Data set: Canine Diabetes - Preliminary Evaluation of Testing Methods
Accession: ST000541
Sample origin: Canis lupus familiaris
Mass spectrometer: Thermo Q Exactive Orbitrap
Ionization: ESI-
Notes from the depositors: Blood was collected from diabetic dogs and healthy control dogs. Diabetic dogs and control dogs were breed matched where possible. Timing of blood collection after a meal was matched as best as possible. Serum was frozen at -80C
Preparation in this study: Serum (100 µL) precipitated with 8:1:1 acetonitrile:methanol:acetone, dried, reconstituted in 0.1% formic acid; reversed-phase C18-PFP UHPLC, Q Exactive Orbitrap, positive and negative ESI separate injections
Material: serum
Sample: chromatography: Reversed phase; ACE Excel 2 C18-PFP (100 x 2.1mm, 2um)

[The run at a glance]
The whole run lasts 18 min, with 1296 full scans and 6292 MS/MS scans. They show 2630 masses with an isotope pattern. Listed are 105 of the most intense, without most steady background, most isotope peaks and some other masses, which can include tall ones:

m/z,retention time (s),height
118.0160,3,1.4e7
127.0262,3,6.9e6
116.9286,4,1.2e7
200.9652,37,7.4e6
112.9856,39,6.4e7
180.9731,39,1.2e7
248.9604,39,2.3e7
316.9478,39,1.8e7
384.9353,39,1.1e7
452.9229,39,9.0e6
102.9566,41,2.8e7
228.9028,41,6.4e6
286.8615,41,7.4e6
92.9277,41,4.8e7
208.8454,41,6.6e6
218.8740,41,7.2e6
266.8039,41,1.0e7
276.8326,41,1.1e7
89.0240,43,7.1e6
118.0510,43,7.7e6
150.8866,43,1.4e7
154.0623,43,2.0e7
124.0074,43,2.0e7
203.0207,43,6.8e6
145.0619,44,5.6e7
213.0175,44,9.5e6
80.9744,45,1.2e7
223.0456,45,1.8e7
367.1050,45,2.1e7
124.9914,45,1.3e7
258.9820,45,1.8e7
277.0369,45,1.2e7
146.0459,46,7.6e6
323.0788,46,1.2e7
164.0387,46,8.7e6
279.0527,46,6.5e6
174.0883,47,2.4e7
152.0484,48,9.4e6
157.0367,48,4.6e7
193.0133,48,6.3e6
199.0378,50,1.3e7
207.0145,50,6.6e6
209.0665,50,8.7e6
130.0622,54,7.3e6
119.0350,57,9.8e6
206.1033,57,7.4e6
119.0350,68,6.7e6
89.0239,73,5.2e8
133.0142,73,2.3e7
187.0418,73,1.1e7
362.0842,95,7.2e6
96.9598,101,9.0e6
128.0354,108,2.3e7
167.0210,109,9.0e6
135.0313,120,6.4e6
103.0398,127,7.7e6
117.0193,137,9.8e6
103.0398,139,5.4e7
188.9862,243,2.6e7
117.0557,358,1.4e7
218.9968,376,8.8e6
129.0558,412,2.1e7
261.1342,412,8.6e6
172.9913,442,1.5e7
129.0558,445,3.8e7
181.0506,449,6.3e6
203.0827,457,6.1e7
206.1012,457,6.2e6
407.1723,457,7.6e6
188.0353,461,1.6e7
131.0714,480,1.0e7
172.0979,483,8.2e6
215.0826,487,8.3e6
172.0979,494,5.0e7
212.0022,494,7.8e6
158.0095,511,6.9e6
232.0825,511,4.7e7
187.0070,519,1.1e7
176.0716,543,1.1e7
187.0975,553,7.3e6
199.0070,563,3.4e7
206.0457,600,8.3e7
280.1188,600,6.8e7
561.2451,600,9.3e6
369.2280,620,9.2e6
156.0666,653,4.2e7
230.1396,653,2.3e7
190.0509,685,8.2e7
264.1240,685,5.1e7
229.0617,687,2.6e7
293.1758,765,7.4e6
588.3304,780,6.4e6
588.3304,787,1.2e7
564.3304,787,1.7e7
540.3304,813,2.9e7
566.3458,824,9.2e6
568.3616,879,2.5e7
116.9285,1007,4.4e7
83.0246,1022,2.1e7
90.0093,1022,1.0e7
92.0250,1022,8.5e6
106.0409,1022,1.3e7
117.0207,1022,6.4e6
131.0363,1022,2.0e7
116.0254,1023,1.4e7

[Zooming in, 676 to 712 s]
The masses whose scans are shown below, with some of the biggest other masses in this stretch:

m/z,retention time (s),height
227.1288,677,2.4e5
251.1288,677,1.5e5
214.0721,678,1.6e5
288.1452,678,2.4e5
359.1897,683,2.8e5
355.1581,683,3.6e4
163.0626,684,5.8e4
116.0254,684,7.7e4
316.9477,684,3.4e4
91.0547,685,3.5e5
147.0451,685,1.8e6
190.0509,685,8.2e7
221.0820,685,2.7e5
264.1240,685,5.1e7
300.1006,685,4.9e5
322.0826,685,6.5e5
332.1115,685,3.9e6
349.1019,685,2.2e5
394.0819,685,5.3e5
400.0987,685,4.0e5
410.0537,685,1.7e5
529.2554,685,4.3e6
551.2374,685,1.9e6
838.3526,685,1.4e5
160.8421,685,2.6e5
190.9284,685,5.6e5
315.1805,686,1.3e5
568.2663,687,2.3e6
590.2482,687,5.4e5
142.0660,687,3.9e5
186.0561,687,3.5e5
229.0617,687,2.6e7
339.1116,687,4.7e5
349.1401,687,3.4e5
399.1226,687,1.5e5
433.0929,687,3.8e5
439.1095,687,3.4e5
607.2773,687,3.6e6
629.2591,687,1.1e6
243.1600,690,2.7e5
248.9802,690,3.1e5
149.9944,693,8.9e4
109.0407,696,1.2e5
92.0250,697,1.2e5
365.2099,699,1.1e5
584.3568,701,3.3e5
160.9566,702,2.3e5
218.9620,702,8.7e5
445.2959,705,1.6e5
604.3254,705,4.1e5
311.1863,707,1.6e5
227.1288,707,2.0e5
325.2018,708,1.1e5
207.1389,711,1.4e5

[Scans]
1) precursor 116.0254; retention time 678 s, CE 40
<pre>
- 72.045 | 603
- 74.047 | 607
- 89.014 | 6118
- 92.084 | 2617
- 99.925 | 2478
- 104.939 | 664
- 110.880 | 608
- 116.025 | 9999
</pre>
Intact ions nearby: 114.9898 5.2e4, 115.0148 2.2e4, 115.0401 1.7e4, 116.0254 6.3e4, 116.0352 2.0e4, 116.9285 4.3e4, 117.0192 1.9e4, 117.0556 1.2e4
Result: Losses from the precursor: HCN to 89.014. Ion C6H2N3-, likely [M-H]- of C6H3N3; structure open. A better scan would help confirm this.

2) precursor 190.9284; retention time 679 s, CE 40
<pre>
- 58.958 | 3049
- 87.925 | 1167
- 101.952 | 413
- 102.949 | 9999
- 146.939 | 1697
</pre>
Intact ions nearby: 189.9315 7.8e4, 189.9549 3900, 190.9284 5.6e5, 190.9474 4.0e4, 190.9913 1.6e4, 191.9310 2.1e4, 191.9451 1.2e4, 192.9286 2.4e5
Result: Likely inorganic or metal-containing ion.

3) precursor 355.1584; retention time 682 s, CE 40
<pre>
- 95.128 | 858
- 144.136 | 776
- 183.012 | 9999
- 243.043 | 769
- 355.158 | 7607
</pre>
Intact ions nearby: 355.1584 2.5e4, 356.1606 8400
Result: Tentative composition C18H27O5S-.
Ranked candidates for C18H28O5S [M-H]-: 0.15 CCC(CCCCCCCCC(=O)O)c1ccc(S(=O)(=O)O)cc1 (in silico); 0.85 other

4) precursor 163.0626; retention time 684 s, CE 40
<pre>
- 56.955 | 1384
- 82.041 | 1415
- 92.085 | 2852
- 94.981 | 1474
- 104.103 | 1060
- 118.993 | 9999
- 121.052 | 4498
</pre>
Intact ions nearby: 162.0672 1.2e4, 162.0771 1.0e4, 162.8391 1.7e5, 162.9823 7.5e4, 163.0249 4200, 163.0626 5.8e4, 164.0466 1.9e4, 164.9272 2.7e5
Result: Losses from the precursor: C2H2O to 121.052. Tentative composition C7H7N4O-. Another ion of the same compound would help confirm this. The spectrum may be mixed.

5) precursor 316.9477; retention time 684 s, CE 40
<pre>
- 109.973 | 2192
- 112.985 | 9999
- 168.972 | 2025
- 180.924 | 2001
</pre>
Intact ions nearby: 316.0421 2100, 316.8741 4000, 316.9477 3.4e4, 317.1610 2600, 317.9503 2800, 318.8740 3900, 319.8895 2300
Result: Likely inorganic or metal-containing ion.

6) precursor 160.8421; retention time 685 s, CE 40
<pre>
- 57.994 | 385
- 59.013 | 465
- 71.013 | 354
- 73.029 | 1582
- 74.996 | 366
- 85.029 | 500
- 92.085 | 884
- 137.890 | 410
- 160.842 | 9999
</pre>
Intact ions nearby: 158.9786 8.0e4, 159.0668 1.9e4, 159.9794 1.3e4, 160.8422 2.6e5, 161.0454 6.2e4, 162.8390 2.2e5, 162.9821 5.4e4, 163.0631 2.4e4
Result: Not annotated.

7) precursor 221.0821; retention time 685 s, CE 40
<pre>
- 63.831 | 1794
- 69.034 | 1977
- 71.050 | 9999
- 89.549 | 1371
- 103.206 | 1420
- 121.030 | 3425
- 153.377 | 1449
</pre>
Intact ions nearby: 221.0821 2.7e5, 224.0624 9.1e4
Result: Assigned product ions: 121.030 C7H5O2-, 71.050 C4H7O-, 69.034 C4H5O-. Ion C12H13O4-, likely [M-H]- of C12H14O4; structure open.
Ranked candidates for C12H14O4 [M-H]-: 0.16 Monobutyl phthalate, CCCCOC(=O)c1ccccc1C(=O)O; 0.04 Diethyl phthalate, CCOC(=O)c1ccccc1C(=O)OCC; 0.80 other

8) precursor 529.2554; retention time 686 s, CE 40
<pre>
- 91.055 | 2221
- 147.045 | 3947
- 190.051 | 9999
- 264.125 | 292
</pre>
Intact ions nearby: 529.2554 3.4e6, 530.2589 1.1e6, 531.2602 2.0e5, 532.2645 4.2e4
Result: Fragment formulas: 190.051 C10H8NO3-, 147.045 C9H7O2-, 91.055 C7H7-. Tentative composition C28H37N2O8-.

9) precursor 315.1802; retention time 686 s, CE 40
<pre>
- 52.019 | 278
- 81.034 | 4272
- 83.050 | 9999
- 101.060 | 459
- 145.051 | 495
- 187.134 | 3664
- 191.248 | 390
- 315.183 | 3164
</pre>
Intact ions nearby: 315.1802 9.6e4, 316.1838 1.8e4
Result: Assigned product ions: 187.134 C10H19O3-, 83.050 C5H7O-, 81.034 C5H5O-. Ion C16H27O6-, likely [M-H]- of C16H28O6; structure open.
Ranked candidates for C16H28O6 [M-H]-: 0.16 O=C(O)CCCCCCCCCOC(=O)CCCCC(=O)O (in silico); 0.84 other

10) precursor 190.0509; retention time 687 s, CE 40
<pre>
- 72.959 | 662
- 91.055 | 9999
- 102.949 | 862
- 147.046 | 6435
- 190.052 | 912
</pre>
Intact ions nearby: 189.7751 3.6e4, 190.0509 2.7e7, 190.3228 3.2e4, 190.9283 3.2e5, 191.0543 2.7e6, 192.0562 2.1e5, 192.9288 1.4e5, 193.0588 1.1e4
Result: Assigned product ions: 147.046 C9H7O2-, 91.055 C7H7-. The ion is C10H8NO3-.

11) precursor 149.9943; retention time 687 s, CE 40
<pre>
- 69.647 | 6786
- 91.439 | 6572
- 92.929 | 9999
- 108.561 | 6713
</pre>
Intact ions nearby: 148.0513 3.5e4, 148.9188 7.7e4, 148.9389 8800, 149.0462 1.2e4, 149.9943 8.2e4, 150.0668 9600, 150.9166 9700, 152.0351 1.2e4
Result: Likely inorganic or metal-containing ion. A better scan would help confirm this.

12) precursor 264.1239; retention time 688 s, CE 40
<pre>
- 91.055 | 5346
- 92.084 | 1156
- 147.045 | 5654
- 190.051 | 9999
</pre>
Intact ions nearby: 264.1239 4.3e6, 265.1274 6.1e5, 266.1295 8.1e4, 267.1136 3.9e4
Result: Peaks explained: 190.051 C10H8NO3-, 147.045 C9H7O2-, 91.055 C7H7-. Likely Boc-Phe-OH, CC(C)(C)OC(=O)NC(Cc1ccccc1)C(=O)O or a close isomer (C14H19NO4, [M-H]-).
Ranked candidates for C14H19NO4 [M-H]-: 0.48 Boc-Phe-OH, CC(C)(C)OC(=O)NC(Cc1ccccc1)C(=O)O; 0.05 2-(butoxycarbonylamino)-3-phenylpropanoic acid, CCCCOC(=O)NC(Cc1ccccc1)C(=O)O; 0.47 other

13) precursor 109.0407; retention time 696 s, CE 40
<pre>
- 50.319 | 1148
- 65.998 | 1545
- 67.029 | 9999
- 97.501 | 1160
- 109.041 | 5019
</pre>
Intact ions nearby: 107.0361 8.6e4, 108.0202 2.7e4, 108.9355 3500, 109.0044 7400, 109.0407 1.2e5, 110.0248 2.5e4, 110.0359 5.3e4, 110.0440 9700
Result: Losses from the precursor: C2H2O to 67.029. Assigned ions: 67.029 C3H3N2-, 65.998 C3NO-. Ion C5H5N2O-, likely [M-H]- of C5H6N2O; structure open.
Ranked candidates for C5H6N2O [M-H]-: 0.10 1-Acetylimidazole, CC(=O)n1ccnc1; 0.04 2-Methoxypyrazine, COc1cnccn1; 0.86 other

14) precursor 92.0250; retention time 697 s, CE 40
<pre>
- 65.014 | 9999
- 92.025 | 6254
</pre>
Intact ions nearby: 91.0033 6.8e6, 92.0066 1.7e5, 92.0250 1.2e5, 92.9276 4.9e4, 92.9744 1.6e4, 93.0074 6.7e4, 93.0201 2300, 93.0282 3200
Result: Ion C4H2N3-, likely [M-H]- of C4H3N3; structure open. Class: Organonitrogen compounds.
Ranked candidates for C4H3N3 [M-H]-: 0.29 2-(aminomethylidene)propanedinitrile, N#CC(C#N)=CN; 0.05 2-aminobut-2-enedinitrile, N#CC=C(N)C#N; 0.04 1H-pyrazole-4-carbonitrile, N#Cc1cn[nH]c1; 0.62 other

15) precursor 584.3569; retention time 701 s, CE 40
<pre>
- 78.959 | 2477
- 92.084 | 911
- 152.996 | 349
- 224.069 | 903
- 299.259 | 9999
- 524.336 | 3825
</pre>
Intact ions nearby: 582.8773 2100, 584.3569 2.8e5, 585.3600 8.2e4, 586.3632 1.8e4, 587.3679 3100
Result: Losses from the precursor: C2H4O2 to 524.336. Fragments: 524.336 C25H51NO8P-, 299.259 C18H35O3-. Tentatively the lipid LPC 18:0;O (C26H54NO8P, [M+HCOO]-).

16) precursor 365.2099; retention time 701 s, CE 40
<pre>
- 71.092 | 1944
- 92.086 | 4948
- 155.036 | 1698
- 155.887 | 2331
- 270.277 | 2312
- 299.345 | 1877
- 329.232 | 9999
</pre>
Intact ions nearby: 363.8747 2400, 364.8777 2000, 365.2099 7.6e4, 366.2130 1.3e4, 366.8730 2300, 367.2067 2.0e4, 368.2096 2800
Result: Losses from the precursor: HCl to 329.232. Tentative composition C18H34ClO5-. A better scan would help confirm this. Much of the strong signal is not assigned to this ion.

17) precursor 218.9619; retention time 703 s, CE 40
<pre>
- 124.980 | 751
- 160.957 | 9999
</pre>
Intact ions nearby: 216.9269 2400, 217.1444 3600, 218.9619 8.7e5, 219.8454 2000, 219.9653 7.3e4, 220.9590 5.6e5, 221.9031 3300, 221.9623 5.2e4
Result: Likely 2,4-Dichlorophenoxyacetic acid, O=C(O)COc1ccc(Cl)cc1Cl or a close isomer (C8H6Cl2O3, [M-H]-).
Ranked candidates for C8H6Cl2O3 [M-H]-: 0.48 2,4-Dichlorophenoxyacetic acid, O=C(O)COc1ccc(Cl)cc1Cl; 0.15 3,4-dichlorophenoxyacetic acid, O=C(O)COc1ccc(Cl)c(Cl)c1; 0.04 Dicamba, COc1c(Cl)ccc(Cl)c1C(=O)O; 0.33 other

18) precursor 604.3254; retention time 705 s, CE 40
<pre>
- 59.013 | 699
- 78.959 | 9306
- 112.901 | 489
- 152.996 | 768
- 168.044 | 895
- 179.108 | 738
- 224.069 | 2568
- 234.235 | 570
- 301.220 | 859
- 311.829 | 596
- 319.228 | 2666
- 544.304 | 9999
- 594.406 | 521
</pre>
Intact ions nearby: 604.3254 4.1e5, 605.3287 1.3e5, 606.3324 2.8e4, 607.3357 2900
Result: Fragment formulas: 544.304 C27H47NO8P-, 319.228 C20H31O3-, 78.959 O3P-. The ion is C29H51NO10P-. Class: Glycerophospholipids.

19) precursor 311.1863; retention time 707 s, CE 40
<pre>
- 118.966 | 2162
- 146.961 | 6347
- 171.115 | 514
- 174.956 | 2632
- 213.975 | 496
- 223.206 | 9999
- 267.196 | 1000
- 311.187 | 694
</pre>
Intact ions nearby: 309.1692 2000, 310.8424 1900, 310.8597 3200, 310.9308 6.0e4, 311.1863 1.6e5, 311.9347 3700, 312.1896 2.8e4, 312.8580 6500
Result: Fragment formulas: 267.196 C16H27O3-, 223.206 C15H27O-. Ion C17H27O5-, likely [M-H]- of C17H28O5; structure open. Much of the strong signal is not assigned to this ion.

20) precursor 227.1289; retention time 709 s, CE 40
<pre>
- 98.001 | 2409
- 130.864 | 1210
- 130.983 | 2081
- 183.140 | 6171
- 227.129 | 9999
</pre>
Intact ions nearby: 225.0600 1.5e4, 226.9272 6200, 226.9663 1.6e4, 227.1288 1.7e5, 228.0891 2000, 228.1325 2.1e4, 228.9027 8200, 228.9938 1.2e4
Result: Losses from the precursor: CO2 to 183.140. Tentative composition C12H19O4-. The call may need more than this one scan.

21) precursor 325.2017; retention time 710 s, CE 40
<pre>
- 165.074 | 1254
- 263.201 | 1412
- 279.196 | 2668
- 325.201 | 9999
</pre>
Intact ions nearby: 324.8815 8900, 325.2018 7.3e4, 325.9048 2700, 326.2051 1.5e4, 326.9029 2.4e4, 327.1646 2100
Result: Assigned product ions: 279.196 C17H27O3-, 263.201 C17H27O2-. The ion is C18H29O5-.

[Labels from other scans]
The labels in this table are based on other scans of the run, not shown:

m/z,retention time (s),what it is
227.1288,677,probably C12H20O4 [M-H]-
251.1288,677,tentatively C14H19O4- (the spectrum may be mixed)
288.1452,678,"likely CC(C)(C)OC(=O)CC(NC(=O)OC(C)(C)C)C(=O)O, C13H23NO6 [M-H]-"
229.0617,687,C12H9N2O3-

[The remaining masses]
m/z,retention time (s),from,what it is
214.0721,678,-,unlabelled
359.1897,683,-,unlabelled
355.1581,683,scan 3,tentatively C18H27O5S-
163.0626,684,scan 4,tentatively C7H7N4O- (the spectrum may be mixed)
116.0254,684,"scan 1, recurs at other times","probably C6H3N3 [M-H]- (perhaps background, or a peak's tail)"
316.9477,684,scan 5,probably an inorganic or metal-containing ion
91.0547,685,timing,probably an in-source fragment of the molecule that gives 264.1240 (likely Boc-Phe-OH or an isomer)
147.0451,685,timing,probably an in-source fragment of the molecule that gives 264.1240 (likely Boc-Phe-OH or an isomer)
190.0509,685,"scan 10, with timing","C10H8NO3-, probably an in-source fragment of the molecule that gives 264.1240 (likely Boc-Phe-OH or an isomer)"
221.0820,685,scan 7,probably C12H14O4 [M-H]-
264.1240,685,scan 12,"likely Boc-Phe-OH or an isomer, C14H19NO4 [M-H]-"
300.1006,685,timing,probably [M+Cl]- of the molecule that gives 264.1240 (likely Boc-Phe-OH or an isomer)
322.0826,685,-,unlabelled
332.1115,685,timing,probably [M-H+HCOONa]- of the molecule that gives 264.1240 (likely Boc-Phe-OH or an isomer)
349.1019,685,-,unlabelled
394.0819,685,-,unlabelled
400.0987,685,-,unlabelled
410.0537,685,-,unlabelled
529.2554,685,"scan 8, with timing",probably [2M-H]- of the molecule that gives 264.1240 (likely Boc-Phe-OH or an isomer)
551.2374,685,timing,probably [2M+Na-2H]- of the molecule that gives 264.1240 (likely Boc-Phe-OH or an isomer)
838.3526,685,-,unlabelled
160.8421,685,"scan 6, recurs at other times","unlabelled (perhaps background, or a peak's tail)"
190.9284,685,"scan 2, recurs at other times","probably an inorganic or metal-containing ion (perhaps background, or a peak's tail)"
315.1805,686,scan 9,probably C16H28O6 [M-H]-
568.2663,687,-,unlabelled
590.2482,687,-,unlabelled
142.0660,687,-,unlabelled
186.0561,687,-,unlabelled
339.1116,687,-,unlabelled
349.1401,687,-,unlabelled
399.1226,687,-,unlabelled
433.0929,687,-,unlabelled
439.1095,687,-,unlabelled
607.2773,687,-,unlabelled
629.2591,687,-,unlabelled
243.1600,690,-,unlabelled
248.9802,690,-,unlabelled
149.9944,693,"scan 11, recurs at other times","probably an inorganic or metal-containing ion (perhaps background, or a peak's tail)"
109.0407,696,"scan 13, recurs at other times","probably C5H6N2O [M-H]- (perhaps background, or a peak's tail)"
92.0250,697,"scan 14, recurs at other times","probably C4H3N3 [M-H]- (perhaps background, or a peak's tail)"
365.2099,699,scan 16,tentatively C18H34ClO5- (the spectrum may be mixed)
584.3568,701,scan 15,"tentatively LPC 18:0;O, C26H54NO8P [M+HCOO]-"
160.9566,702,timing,"probably an in-source fragment of the molecule that gives 218.9620 (likely 2,4-Dichlorophenoxyacetic acid or an isomer)"
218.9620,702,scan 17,"likely 2,4-Dichlorophenoxyacetic acid or an isomer, C8H6Cl2O3 [M-H]-"
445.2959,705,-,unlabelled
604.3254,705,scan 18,C29H51NO10P-
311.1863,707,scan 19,probably C17H28O5 [M-H]- (the spectrum may be mixed)
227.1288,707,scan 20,tentatively C12H19O4-
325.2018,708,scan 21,C18H29O5-
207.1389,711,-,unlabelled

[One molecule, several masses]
- At 685 s, 8 masses probably come from one molecule, likely Boc-Phe-OH or an isomer (C14H19NO4): 264.1240 [M-H]-, 300.1006 [M+Cl]-, 332.1115 [M-H+HCOONa]-, 529.2554 [2M-H]-, 551.2374 [2M+Na-2H]-, 91.0547 fragment, 147.0451 fragment and 190.0509 fragment.
- At 702 s, 2 masses probably come from one molecule, likely 2,4-Dichlorophenoxyacetic acid or an isomer (C8H6Cl2O3): 218.9620 [M-H]- and 160.9566 fragment.